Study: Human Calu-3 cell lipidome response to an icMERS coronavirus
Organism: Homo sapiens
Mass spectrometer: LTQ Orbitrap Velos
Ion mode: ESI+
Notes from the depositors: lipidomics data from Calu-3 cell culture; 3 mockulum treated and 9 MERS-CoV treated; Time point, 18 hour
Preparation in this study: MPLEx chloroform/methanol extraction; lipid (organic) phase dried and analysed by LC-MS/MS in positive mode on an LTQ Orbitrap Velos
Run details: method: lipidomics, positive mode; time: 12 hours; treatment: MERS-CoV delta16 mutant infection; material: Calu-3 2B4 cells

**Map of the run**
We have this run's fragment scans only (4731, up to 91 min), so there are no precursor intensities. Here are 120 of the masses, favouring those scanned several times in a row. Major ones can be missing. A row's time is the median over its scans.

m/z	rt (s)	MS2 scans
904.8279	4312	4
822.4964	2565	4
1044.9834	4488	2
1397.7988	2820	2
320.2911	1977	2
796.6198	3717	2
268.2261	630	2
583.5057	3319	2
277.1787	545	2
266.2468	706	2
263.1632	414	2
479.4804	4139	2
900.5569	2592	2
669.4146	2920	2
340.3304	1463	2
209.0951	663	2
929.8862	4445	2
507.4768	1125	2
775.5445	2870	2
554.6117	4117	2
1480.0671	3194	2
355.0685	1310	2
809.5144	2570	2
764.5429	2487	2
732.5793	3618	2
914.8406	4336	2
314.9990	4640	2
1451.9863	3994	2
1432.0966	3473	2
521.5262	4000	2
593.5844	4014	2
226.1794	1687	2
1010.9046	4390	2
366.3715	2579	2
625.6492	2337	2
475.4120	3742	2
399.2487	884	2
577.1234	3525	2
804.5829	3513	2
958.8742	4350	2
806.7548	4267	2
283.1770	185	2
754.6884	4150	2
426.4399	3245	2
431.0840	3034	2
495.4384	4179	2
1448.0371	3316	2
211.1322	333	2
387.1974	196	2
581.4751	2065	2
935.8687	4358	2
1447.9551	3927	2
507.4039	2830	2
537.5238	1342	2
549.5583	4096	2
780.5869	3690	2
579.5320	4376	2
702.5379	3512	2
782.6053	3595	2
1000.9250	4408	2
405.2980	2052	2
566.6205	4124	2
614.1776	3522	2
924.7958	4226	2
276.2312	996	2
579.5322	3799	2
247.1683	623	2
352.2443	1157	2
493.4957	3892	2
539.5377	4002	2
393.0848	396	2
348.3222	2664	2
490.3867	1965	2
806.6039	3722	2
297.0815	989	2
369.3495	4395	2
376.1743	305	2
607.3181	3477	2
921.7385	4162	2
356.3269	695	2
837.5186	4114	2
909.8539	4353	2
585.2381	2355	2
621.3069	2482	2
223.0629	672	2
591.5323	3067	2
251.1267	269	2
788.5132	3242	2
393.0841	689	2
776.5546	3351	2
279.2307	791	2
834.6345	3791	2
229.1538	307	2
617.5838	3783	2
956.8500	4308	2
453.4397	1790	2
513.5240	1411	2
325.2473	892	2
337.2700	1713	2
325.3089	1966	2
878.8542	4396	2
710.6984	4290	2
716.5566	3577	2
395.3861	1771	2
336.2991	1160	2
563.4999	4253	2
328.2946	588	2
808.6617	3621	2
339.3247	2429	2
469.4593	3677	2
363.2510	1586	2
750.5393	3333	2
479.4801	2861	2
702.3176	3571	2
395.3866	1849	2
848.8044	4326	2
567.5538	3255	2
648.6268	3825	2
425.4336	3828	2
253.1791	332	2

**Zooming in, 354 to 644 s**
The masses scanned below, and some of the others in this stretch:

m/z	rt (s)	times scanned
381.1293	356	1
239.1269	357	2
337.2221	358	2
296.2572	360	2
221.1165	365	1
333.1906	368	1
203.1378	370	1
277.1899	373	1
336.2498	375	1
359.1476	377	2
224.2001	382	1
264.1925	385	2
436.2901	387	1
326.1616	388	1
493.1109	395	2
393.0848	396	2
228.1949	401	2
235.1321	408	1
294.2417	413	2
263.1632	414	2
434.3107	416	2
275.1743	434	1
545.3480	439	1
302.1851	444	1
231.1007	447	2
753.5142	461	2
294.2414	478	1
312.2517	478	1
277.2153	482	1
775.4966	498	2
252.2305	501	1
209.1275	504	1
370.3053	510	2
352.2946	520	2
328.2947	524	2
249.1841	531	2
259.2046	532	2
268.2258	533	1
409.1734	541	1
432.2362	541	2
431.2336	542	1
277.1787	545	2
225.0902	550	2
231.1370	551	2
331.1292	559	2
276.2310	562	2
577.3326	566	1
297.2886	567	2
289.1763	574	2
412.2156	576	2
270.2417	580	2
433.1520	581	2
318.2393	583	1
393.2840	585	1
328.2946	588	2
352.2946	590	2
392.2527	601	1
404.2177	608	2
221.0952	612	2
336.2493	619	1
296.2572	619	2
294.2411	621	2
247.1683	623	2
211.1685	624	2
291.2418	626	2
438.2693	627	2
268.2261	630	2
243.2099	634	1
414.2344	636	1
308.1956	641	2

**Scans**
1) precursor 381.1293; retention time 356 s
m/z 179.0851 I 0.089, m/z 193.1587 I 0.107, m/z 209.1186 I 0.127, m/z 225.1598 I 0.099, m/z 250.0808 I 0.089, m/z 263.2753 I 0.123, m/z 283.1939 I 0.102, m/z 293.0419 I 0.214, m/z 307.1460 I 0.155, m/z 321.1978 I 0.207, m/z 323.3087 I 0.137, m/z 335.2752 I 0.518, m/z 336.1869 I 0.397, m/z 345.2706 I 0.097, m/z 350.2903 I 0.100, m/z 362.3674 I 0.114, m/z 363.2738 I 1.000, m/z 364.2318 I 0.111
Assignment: Best ion formula, uncertain: C20H22NaO6+.

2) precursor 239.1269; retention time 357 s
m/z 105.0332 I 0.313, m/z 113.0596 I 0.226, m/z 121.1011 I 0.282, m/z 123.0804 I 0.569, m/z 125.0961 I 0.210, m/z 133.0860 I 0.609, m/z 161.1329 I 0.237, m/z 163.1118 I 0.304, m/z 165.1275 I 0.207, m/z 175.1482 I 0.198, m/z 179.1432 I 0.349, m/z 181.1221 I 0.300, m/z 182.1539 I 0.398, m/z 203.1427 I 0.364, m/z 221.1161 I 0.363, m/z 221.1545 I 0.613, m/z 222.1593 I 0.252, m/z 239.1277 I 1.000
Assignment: Likely formula C13H18O4 ([M+H]+, ion C13H19O4+). Estimated probability 0.85.
Peaks: m/z 105.0332 C7H5O+ | m/z 113.0596 C6H9O2+ | m/z 121.1011 C9H13+ | m/z 123.0804 C8H11O+ | m/z 125.0961 C8H13O+ | m/z 133.0860 C6H13O3+ | m/z 161.1329 C12H17+ | m/z 163.1118 C11H15O+ | m/z 165.1275 C11H17O+ | m/z 181.1221 C11H17O2+ | m/z 239.1277 C13H19O4+ precursor

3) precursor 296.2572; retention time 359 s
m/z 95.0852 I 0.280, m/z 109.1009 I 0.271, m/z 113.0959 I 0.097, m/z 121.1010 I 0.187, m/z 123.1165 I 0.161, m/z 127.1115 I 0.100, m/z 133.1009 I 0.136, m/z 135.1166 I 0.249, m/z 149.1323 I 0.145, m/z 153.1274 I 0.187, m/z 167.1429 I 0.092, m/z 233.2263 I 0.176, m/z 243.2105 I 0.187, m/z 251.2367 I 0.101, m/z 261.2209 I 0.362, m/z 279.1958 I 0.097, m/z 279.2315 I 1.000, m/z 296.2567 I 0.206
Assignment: The ion is C18H34NO2+. Estimated probability 1.00.
Peaks: m/z 95.0852 C7H11+ | m/z 109.1009 C8H13+ | m/z 113.0959 C7H13O+ | m/z 121.1010 C9H13+ | m/z 123.1165 C9H15+ | m/z 127.1115 C8H15O+ | m/z 133.1009 C10H13+ | m/z 135.1166 C10H15+ | m/z 149.1323 C11H17+ | m/z 153.1274 C10H17O+ | m/z 167.1429 C11H19O+ | m/z 233.2263 C17H29+ | m/z 243.2105 C18H27+ | m/z 251.2367 C17H31O+ | m/z 261.2209 C18H29O+ | m/z 279.2315 C18H31O2+ | m/z 296.2567 C18H34NO2+ precursor

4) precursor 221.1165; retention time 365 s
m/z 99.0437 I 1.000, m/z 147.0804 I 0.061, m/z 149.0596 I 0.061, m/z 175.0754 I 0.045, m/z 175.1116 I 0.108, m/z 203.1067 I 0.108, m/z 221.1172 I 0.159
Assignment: The ion is C13H17O3+. Estimated probability 1.00.
Peaks: m/z 99.0437 C5H7O2+ | m/z 147.0804 C10H11O+ | m/z 149.0596 C9H9O2+ | m/z 175.0754 C11H11O2+ | m/z 175.1116 C12H15O+ | m/z 203.1067 C13H15O2+ | m/z 221.1172 C13H17O3+ precursor

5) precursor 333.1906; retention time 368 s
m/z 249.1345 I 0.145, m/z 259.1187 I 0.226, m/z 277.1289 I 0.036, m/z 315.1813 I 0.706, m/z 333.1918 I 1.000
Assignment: Likely formula C17H24N4O3 ([M+H]+, ion C17H25N4O3+). Estimated probability 0.99.
Peaks: m/z 249.1345 C12H17N4O2+ | m/z 259.1187 C13H15N4O2+ | m/z 277.1289 C13H17N4O3+ | m/z 315.1813 C17H23N4O2+ | m/z 333.1918 C17H25N4O3+ precursor
Chance of each structure for C17H24N4O3 [M+H]+: 0.13 CN(C)c1cc2c(cc1NC(=O)C(C)(C)C)n(C)c(=O)c(=O)n2C | 0.07 CC(C)c1cnc2c(c1NC(=O)C(C)(C)C)c(=O)n(C)c(=O)n2C | 0.05 CCCc1cnc2c(c1NC(=O)C(C)(C)C)c(=O)n(C)c(=O)n2C | 0.75 something else

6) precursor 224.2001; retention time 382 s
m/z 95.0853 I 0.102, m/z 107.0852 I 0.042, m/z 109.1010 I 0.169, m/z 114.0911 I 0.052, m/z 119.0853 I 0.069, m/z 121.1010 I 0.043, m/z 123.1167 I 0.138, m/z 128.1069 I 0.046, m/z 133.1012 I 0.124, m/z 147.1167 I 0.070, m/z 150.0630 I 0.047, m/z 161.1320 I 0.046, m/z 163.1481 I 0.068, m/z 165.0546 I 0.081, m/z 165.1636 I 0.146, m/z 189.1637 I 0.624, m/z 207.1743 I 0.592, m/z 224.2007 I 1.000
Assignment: The ion is C14H26NO+. Estimated probability 0.99.
Peaks: m/z 95.0853 C7H11+ | m/z 107.0852 C8H11+ | m/z 109.1010 C8H13+ | m/z 114.0911 C6H12NO+ | m/z 119.0853 C9H11+ | m/z 121.1010 C9H13+ | m/z 123.1167 C9H15+ | m/z 128.1069 C7H14NO+ | m/z 147.1167 C11H15+ | m/z 161.1320 C12H17+ | m/z 163.1481 C12H19+ | m/z 165.1636 C12H21+ | m/z 189.1637 C14H21+ | m/z 207.1743 C14H23O+ | m/z 224.2007 C14H26NO+ precursor

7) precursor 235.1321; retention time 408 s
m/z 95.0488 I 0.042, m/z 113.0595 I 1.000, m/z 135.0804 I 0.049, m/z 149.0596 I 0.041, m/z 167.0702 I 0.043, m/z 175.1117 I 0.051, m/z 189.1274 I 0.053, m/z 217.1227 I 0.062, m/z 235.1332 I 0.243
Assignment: The ion is C14H19O3+. Estimated probability 0.99.
Peaks: m/z 95.0488 C6H7O+ | m/z 113.0595 C6H9O2+ | m/z 135.0804 C9H11O+ | m/z 149.0596 C9H9O2+ | m/z 167.0702 C9H11O3+ | m/z 175.1117 C12H15O+ | m/z 189.1274 C13H17O+ | m/z 217.1227 C14H17O2+ | m/z 235.1332 C14H19O3+ precursor

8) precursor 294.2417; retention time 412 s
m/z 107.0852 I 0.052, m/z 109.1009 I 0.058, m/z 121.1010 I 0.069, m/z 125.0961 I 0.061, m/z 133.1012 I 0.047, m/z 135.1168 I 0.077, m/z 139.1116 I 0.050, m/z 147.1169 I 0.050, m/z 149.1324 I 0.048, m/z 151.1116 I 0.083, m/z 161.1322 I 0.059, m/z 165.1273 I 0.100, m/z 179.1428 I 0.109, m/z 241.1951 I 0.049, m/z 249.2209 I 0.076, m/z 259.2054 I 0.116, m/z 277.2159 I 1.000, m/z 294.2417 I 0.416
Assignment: The ion is C18H32NO2+. Estimated probability 1.00.
Peaks: m/z 107.0852 C8H11+ | m/z 109.1009 C8H13+ | m/z 121.1010 C9H13+ | m/z 125.0961 C8H13O+ | m/z 133.1012 C10H13+ | m/z 135.1168 C10H15+ | m/z 139.1116 C9H15O+ | m/z 147.1169 C11H15+ | m/z 149.1324 C11H17+ | m/z 151.1116 C10H15O+ | m/z 161.1322 C12H17+ | m/z 165.1273 C11H17O+ | m/z 179.1428 C12H19O+ | m/z 241.1951 C18H25+ | m/z 249.2209 C17H29O+ | m/z 259.2054 C18H27O+ | m/z 277.2159 C18H29O2+ | m/z 294.2417 C18H32NO2+ precursor

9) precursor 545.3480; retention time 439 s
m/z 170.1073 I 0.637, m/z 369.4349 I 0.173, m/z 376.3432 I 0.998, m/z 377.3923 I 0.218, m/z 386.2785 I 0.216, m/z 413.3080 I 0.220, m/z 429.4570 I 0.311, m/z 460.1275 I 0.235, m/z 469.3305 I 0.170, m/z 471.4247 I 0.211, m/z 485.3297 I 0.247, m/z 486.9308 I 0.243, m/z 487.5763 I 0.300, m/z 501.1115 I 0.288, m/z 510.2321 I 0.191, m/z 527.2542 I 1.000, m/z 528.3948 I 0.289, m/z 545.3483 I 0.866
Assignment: Neutral losses: C2H4O2 to 485.3297, C5H8O4 to 413.3080.

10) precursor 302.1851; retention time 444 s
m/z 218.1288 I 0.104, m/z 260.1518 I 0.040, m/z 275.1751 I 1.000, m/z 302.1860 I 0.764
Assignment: Likely formula C17H23N3O2 ([M+H]+, ion C17H24N3O2+). Estimated probability 0.95.
Peaks: m/z 218.1288 C12H16N3O+ | m/z 275.1751 C16H23N2O2+ | m/z 302.1860 C17H24N3O2+ precursor

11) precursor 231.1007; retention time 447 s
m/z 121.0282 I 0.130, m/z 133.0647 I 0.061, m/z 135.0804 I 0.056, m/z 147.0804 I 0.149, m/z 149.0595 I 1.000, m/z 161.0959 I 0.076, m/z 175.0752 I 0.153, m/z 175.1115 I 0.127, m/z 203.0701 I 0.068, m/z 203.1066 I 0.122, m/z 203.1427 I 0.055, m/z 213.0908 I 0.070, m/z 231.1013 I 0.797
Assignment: The ion is C14H15O3+. Estimated probability 1.00.
Peaks: m/z 121.0282 C7H5O2+ | m/z 133.0647 C9H9O+ | m/z 135.0804 C9H11O+ | m/z 147.0804 C10H11O+ | m/z 149.0595 C9H9O2+ | m/z 161.0959 C11H13O+ | m/z 175.0752 C11H11O2+ | m/z 175.1115 C12H15O+ | m/z 203.0701 C12H11O3+ | m/z 203.1066 C13H15O2+ | m/z 213.0908 C14H13O2+ | m/z 231.1013 C14H15O3+ precursor

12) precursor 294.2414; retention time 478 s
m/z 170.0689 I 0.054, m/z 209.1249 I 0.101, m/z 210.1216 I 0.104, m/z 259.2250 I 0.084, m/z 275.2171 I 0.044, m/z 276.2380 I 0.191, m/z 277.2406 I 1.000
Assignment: The ion is C18H32NO2+. Estimated probability 0.91.
Peaks: m/z 277.2406 C18H31NO+•

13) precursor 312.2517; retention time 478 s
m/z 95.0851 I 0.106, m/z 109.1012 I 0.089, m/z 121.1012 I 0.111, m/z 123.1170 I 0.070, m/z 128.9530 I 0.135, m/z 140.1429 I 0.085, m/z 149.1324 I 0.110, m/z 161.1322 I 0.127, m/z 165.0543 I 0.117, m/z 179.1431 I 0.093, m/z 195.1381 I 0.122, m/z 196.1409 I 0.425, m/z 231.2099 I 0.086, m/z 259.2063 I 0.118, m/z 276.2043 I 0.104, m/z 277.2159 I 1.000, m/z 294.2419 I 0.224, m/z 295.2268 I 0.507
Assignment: The ion is C18H34NO3+. Estimated probability 1.00.
Peaks: m/z 95.0851 C7H11+ | m/z 109.1012 C8H13+ | m/z 121.1012 C9H13+ | m/z 123.1170 C9H15+ | m/z 149.1324 C11H17+ | m/z 161.1322 C12H17+ | m/z 179.1431 C12H19O+ | m/z 195.1381 C12H19O2+ | m/z 231.2099 C17H27+ | m/z 259.2063 C18H27O+ | m/z 277.2159 C18H29O2+ | m/z 294.2419 C18H32NO2+ | m/z 295.2268 C18H31O3+

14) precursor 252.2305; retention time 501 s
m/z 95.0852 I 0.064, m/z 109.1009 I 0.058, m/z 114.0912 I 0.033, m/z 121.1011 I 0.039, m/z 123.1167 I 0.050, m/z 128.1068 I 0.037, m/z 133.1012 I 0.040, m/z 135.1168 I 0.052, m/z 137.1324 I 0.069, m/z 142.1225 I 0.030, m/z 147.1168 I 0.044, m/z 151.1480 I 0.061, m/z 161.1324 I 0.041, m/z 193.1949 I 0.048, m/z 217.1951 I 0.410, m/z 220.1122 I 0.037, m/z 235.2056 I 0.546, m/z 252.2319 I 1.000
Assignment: The ion is C16H30NO+. Estimated probability 0.98.
Peaks: m/z 95.0852 C7H11+ | m/z 109.1009 C8H13+ | m/z 114.0912 C6H12NO+ | m/z 121.1011 C9H13+ | m/z 123.1167 C9H15+ | m/z 128.1068 C7H14NO+ | m/z 133.1012 C10H13+ | m/z 135.1168 C10H15+ | m/z 137.1324 C10H17+ | m/z 142.1225 C8H16NO+ | m/z 151.1480 C11H19+ | m/z 193.1949 C14H25+ | m/z 217.1951 C16H25+ | m/z 235.2056 C16H27O+ | m/z 252.2319 C16H30NO+ precursor

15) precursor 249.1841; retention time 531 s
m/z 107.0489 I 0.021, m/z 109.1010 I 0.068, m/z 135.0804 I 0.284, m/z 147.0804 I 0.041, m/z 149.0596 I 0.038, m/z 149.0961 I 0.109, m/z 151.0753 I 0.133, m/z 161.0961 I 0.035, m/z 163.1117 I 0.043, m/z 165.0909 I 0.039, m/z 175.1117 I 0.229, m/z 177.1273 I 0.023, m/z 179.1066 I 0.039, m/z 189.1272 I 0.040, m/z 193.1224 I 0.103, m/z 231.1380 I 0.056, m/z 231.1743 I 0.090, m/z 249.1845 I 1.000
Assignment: The ion is C16H25O2+. Estimated probability 1.00.
Peaks: m/z 107.0489 C7H7O+ | m/z 109.1010 C8H13+ | m/z 135.0804 C9H11O+ | m/z 147.0804 C10H11O+ | m/z 149.0596 C9H9O2+ | m/z 149.0961 C10H13O+ | m/z 151.0753 C9H11O2+ | m/z 161.0961 C11H13O+ | m/z 163.1117 C11H15O+ | m/z 165.0909 C10H13O2+ | m/z 175.1117 C12H15O+ | m/z 177.1273 C12H17O+ | m/z 179.1066 C11H15O2+ | m/z 189.1272 C13H17O+ | m/z 193.1224 C12H17O2+ | m/z 231.1743 C16H23O+ | m/z 249.1845 C16H25O2+ precursor

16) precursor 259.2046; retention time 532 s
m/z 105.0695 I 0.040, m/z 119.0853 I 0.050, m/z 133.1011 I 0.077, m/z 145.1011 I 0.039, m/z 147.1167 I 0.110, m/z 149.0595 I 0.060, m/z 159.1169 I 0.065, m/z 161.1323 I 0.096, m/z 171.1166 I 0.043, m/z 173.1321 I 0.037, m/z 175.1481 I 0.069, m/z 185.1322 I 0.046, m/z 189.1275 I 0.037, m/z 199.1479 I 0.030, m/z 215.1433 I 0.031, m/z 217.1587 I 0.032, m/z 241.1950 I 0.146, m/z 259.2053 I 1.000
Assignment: The ion is C18H27O+. Estimated probability 1.00.
Peaks: m/z 105.0695 C8H9+ | m/z 119.0853 C9H11+ | m/z 133.1011 C10H13+ | m/z 145.1011 C11H13+ | m/z 147.1167 C11H15+ | m/z 159.1169 C12H15+ | m/z 161.1323 C12H17+ | m/z 171.1166 C13H15+ | m/z 173.1321 C13H17+ | m/z 175.1481 C13H19+ | m/z 185.1322 C14H17+ | m/z 189.1275 C13H17O+ | m/z 199.1479 C15H19+ | m/z 215.1433 C15H19O+ | m/z 217.1587 C15H21O+ | m/z 241.1950 C18H25+ | m/z 259.2053 C18H27O+ precursor

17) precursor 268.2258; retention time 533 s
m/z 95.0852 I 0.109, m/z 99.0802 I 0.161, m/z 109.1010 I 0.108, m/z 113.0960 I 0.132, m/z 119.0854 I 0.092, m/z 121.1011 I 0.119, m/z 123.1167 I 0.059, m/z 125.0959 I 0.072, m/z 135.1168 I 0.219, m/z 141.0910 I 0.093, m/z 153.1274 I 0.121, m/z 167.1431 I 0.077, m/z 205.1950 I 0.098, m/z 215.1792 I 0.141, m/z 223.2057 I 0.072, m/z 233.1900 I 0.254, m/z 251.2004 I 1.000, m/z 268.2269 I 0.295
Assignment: The ion is C16H30NO2+. Estimated probability 0.99.
Peaks: m/z 95.0852 C7H11+ | m/z 99.0802 C6H11O+ | m/z 109.1010 C8H13+ | m/z 113.0960 C7H13O+ | m/z 119.0854 C9H11+ | m/z 121.1011 C9H13+ | m/z 123.1167 C9H15+ | m/z 125.0959 C8H13O+ | m/z 135.1168 C10H15+ | m/z 141.0910 C8H13O2+ | m/z 153.1274 C10H17O+ | m/z 167.1431 C11H19O+ | m/z 205.1950 C15H25+ | m/z 215.1792 C16H23+ | m/z 223.2057 C15H27O+ | m/z 233.1900 C16H25O+ | m/z 251.2004 C16H27O2+ | m/z 268.2269 C16H30NO2+ precursor

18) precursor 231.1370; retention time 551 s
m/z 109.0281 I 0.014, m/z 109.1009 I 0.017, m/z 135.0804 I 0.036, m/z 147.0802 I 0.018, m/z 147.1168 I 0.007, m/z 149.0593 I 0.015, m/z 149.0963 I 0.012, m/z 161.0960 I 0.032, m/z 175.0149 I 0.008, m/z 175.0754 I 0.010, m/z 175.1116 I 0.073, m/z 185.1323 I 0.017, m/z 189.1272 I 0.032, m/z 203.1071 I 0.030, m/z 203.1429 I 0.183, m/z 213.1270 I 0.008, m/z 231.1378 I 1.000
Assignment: The ion is C15H19O2+. Estimated probability 1.00.
Peaks: m/z 109.0281 C6H5O2+ | m/z 109.1009 C8H13+ | m/z 135.0804 C9H11O+ | m/z 147.0802 C10H11O+ | m/z 147.1168 C11H15+ | m/z 149.0593 C9H9O2+ | m/z 149.0963 C10H13O+ | m/z 161.0960 C11H13O+ | m/z 175.0754 C11H11O2+ | m/z 175.1116 C12H15O+ | m/z 185.1323 C14H17+ | m/z 189.1272 C13H17O+ | m/z 203.1071 C13H15O2+ | m/z 203.1429 C14H19O+ | m/z 213.1270 C15H17O+ | m/z 231.1378 C15H19O2+ precursor

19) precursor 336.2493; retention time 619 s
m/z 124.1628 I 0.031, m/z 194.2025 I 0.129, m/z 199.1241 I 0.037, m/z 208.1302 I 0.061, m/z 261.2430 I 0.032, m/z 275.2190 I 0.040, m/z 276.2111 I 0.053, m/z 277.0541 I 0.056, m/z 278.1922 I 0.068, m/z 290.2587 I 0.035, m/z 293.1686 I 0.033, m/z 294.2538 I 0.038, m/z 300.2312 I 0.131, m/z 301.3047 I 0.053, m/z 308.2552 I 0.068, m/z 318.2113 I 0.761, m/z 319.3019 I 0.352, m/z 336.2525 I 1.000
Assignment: Best ion formula, uncertain: C18H35NNaO3+. This ion alone may not settle the call.

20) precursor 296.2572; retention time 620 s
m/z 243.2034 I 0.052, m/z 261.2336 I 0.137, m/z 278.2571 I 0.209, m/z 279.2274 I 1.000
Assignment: The ion is C18H34NO2+. This scan alone may not settle the call.

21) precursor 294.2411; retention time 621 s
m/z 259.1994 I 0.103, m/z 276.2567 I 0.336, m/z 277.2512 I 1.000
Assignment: The ion is C18H32NO2+. This scan alone may not settle the call. Some main peaks are unassigned, so the spectrum may be mixed.

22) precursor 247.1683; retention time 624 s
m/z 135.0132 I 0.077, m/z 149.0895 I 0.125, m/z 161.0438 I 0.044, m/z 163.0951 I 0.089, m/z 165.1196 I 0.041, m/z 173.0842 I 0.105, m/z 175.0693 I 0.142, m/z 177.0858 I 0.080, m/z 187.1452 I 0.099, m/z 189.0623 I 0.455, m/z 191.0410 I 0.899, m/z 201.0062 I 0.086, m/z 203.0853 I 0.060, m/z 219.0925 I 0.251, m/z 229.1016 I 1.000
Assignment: The ion is C16H23O2+. This scan alone may not settle the call. Some main peaks are unassigned, so the spectrum may be mixed.

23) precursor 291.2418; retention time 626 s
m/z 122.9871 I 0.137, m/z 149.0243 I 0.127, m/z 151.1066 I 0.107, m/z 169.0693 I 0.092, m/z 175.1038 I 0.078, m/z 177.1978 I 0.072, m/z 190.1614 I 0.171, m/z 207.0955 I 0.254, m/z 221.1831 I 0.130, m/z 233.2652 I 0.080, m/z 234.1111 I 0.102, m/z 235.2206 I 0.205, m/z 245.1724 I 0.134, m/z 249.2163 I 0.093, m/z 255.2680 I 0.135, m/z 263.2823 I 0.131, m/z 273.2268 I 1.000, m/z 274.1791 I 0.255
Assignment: Best ion formula, uncertain: C18H31N2O+. This scan alone may not settle the call. Some main peaks are unassigned, so the spectrum may be mixed.

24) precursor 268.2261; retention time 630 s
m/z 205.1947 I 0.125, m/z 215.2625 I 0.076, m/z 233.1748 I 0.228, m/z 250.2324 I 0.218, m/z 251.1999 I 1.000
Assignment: Best ion formula, uncertain: C16H30NO2+. Estimated probability 0.77.
Peaks: m/z 205.1947 C15H25+ | m/z 251.1999 C16H27O2+

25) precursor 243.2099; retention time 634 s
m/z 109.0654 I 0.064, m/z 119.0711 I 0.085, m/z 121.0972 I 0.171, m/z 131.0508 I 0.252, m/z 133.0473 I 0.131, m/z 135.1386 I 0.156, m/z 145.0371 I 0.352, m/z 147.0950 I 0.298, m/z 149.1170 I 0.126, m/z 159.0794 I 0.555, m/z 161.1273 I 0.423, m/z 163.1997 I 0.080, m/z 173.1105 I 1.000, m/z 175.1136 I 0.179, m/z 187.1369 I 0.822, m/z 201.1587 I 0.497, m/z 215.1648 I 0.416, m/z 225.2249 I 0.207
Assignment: The ion is C18H27+. This scan alone may not settle the call. Some main peaks are unassigned, so the spectrum may be mixed.

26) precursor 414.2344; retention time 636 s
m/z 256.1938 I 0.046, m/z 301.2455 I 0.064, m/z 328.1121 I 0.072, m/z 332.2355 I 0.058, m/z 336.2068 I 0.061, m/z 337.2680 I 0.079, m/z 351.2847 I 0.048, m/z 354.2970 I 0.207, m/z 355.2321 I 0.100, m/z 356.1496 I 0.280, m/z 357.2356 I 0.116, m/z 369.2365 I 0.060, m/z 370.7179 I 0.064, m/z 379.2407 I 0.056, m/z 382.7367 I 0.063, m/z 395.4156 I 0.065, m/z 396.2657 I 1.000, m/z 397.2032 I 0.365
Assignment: The ion is C21H33N3NaO4+. This ion alone may not settle the call.

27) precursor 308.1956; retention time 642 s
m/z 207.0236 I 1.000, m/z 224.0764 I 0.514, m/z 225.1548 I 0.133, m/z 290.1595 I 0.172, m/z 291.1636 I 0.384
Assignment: The ion is C16H26N3O3+. This scan alone may not settle the call. Some main peaks are unassigned, so the spectrum may be mixed.

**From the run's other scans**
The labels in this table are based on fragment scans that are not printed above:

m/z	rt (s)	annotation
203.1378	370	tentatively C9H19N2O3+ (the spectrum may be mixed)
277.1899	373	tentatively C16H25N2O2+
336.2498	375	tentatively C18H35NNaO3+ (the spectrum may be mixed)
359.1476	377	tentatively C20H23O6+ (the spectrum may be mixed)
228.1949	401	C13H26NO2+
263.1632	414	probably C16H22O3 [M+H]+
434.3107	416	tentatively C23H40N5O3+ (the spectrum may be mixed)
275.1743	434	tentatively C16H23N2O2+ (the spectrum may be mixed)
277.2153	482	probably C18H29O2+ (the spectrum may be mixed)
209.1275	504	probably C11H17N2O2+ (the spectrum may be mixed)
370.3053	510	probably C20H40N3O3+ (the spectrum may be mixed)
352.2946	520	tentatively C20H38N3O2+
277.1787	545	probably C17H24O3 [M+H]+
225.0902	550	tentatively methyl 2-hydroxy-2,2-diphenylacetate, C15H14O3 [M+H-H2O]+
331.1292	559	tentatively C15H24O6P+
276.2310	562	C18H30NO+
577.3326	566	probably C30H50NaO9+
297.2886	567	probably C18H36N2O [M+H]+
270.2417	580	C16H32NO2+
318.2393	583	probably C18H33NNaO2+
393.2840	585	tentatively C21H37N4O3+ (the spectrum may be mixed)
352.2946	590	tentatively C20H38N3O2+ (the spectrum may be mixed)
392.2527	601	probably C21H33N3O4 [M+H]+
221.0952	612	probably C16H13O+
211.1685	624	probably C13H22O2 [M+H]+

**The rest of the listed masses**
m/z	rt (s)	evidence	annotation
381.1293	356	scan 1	tentatively C20H22NaO6+
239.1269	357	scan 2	probably C13H18O4 [M+H]+
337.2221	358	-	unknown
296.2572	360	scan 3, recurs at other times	C18H34NO2+ (perhaps background, or a peak's tail)
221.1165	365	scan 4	C13H17O3+
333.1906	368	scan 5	probably C17H24N4O3 [M+H]+
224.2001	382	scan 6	C14H26NO+
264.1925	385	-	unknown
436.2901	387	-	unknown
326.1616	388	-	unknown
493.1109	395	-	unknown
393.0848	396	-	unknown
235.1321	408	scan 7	C14H19O3+
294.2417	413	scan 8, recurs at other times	C18H32NO2+ (perhaps background, or a peak's tail)
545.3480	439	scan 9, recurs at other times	unknown (perhaps background, or a peak's tail)
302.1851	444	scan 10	probably C17H23N3O2 [M+H]+
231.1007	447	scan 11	C14H15O3+
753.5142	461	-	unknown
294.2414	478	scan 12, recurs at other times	C18H32NO2+ (perhaps background, or a peak's tail)
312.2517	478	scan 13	C18H34NO3+
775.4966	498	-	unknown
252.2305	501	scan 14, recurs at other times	C16H30NO+ (perhaps background, or a peak's tail)
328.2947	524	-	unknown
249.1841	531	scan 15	C16H25O2+
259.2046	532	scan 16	C18H27O+
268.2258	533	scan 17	C16H30NO2+
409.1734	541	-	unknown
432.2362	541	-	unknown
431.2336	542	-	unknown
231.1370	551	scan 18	C15H19O2+
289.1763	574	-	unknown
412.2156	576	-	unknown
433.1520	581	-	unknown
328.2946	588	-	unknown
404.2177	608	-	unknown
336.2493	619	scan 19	tentatively C18H35NNaO3+
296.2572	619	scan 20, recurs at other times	probably C18H34NO2+ (perhaps background, or a peak's tail)
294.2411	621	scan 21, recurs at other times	probably C18H32NO2+ (the spectrum may be mixed) (perhaps background, or a peak's tail)
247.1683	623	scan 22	probably C16H23O2+ (the spectrum may be mixed)
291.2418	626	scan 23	tentatively C18H31N2O+ (the spectrum may be mixed)
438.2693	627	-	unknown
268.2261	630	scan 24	tentatively C16H30NO2+
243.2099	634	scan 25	probably C18H27+ (the spectrum may be mixed)
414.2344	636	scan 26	probably C21H33N3NaO4+
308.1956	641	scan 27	probably C16H26N3O3+ (the spectrum may be mixed)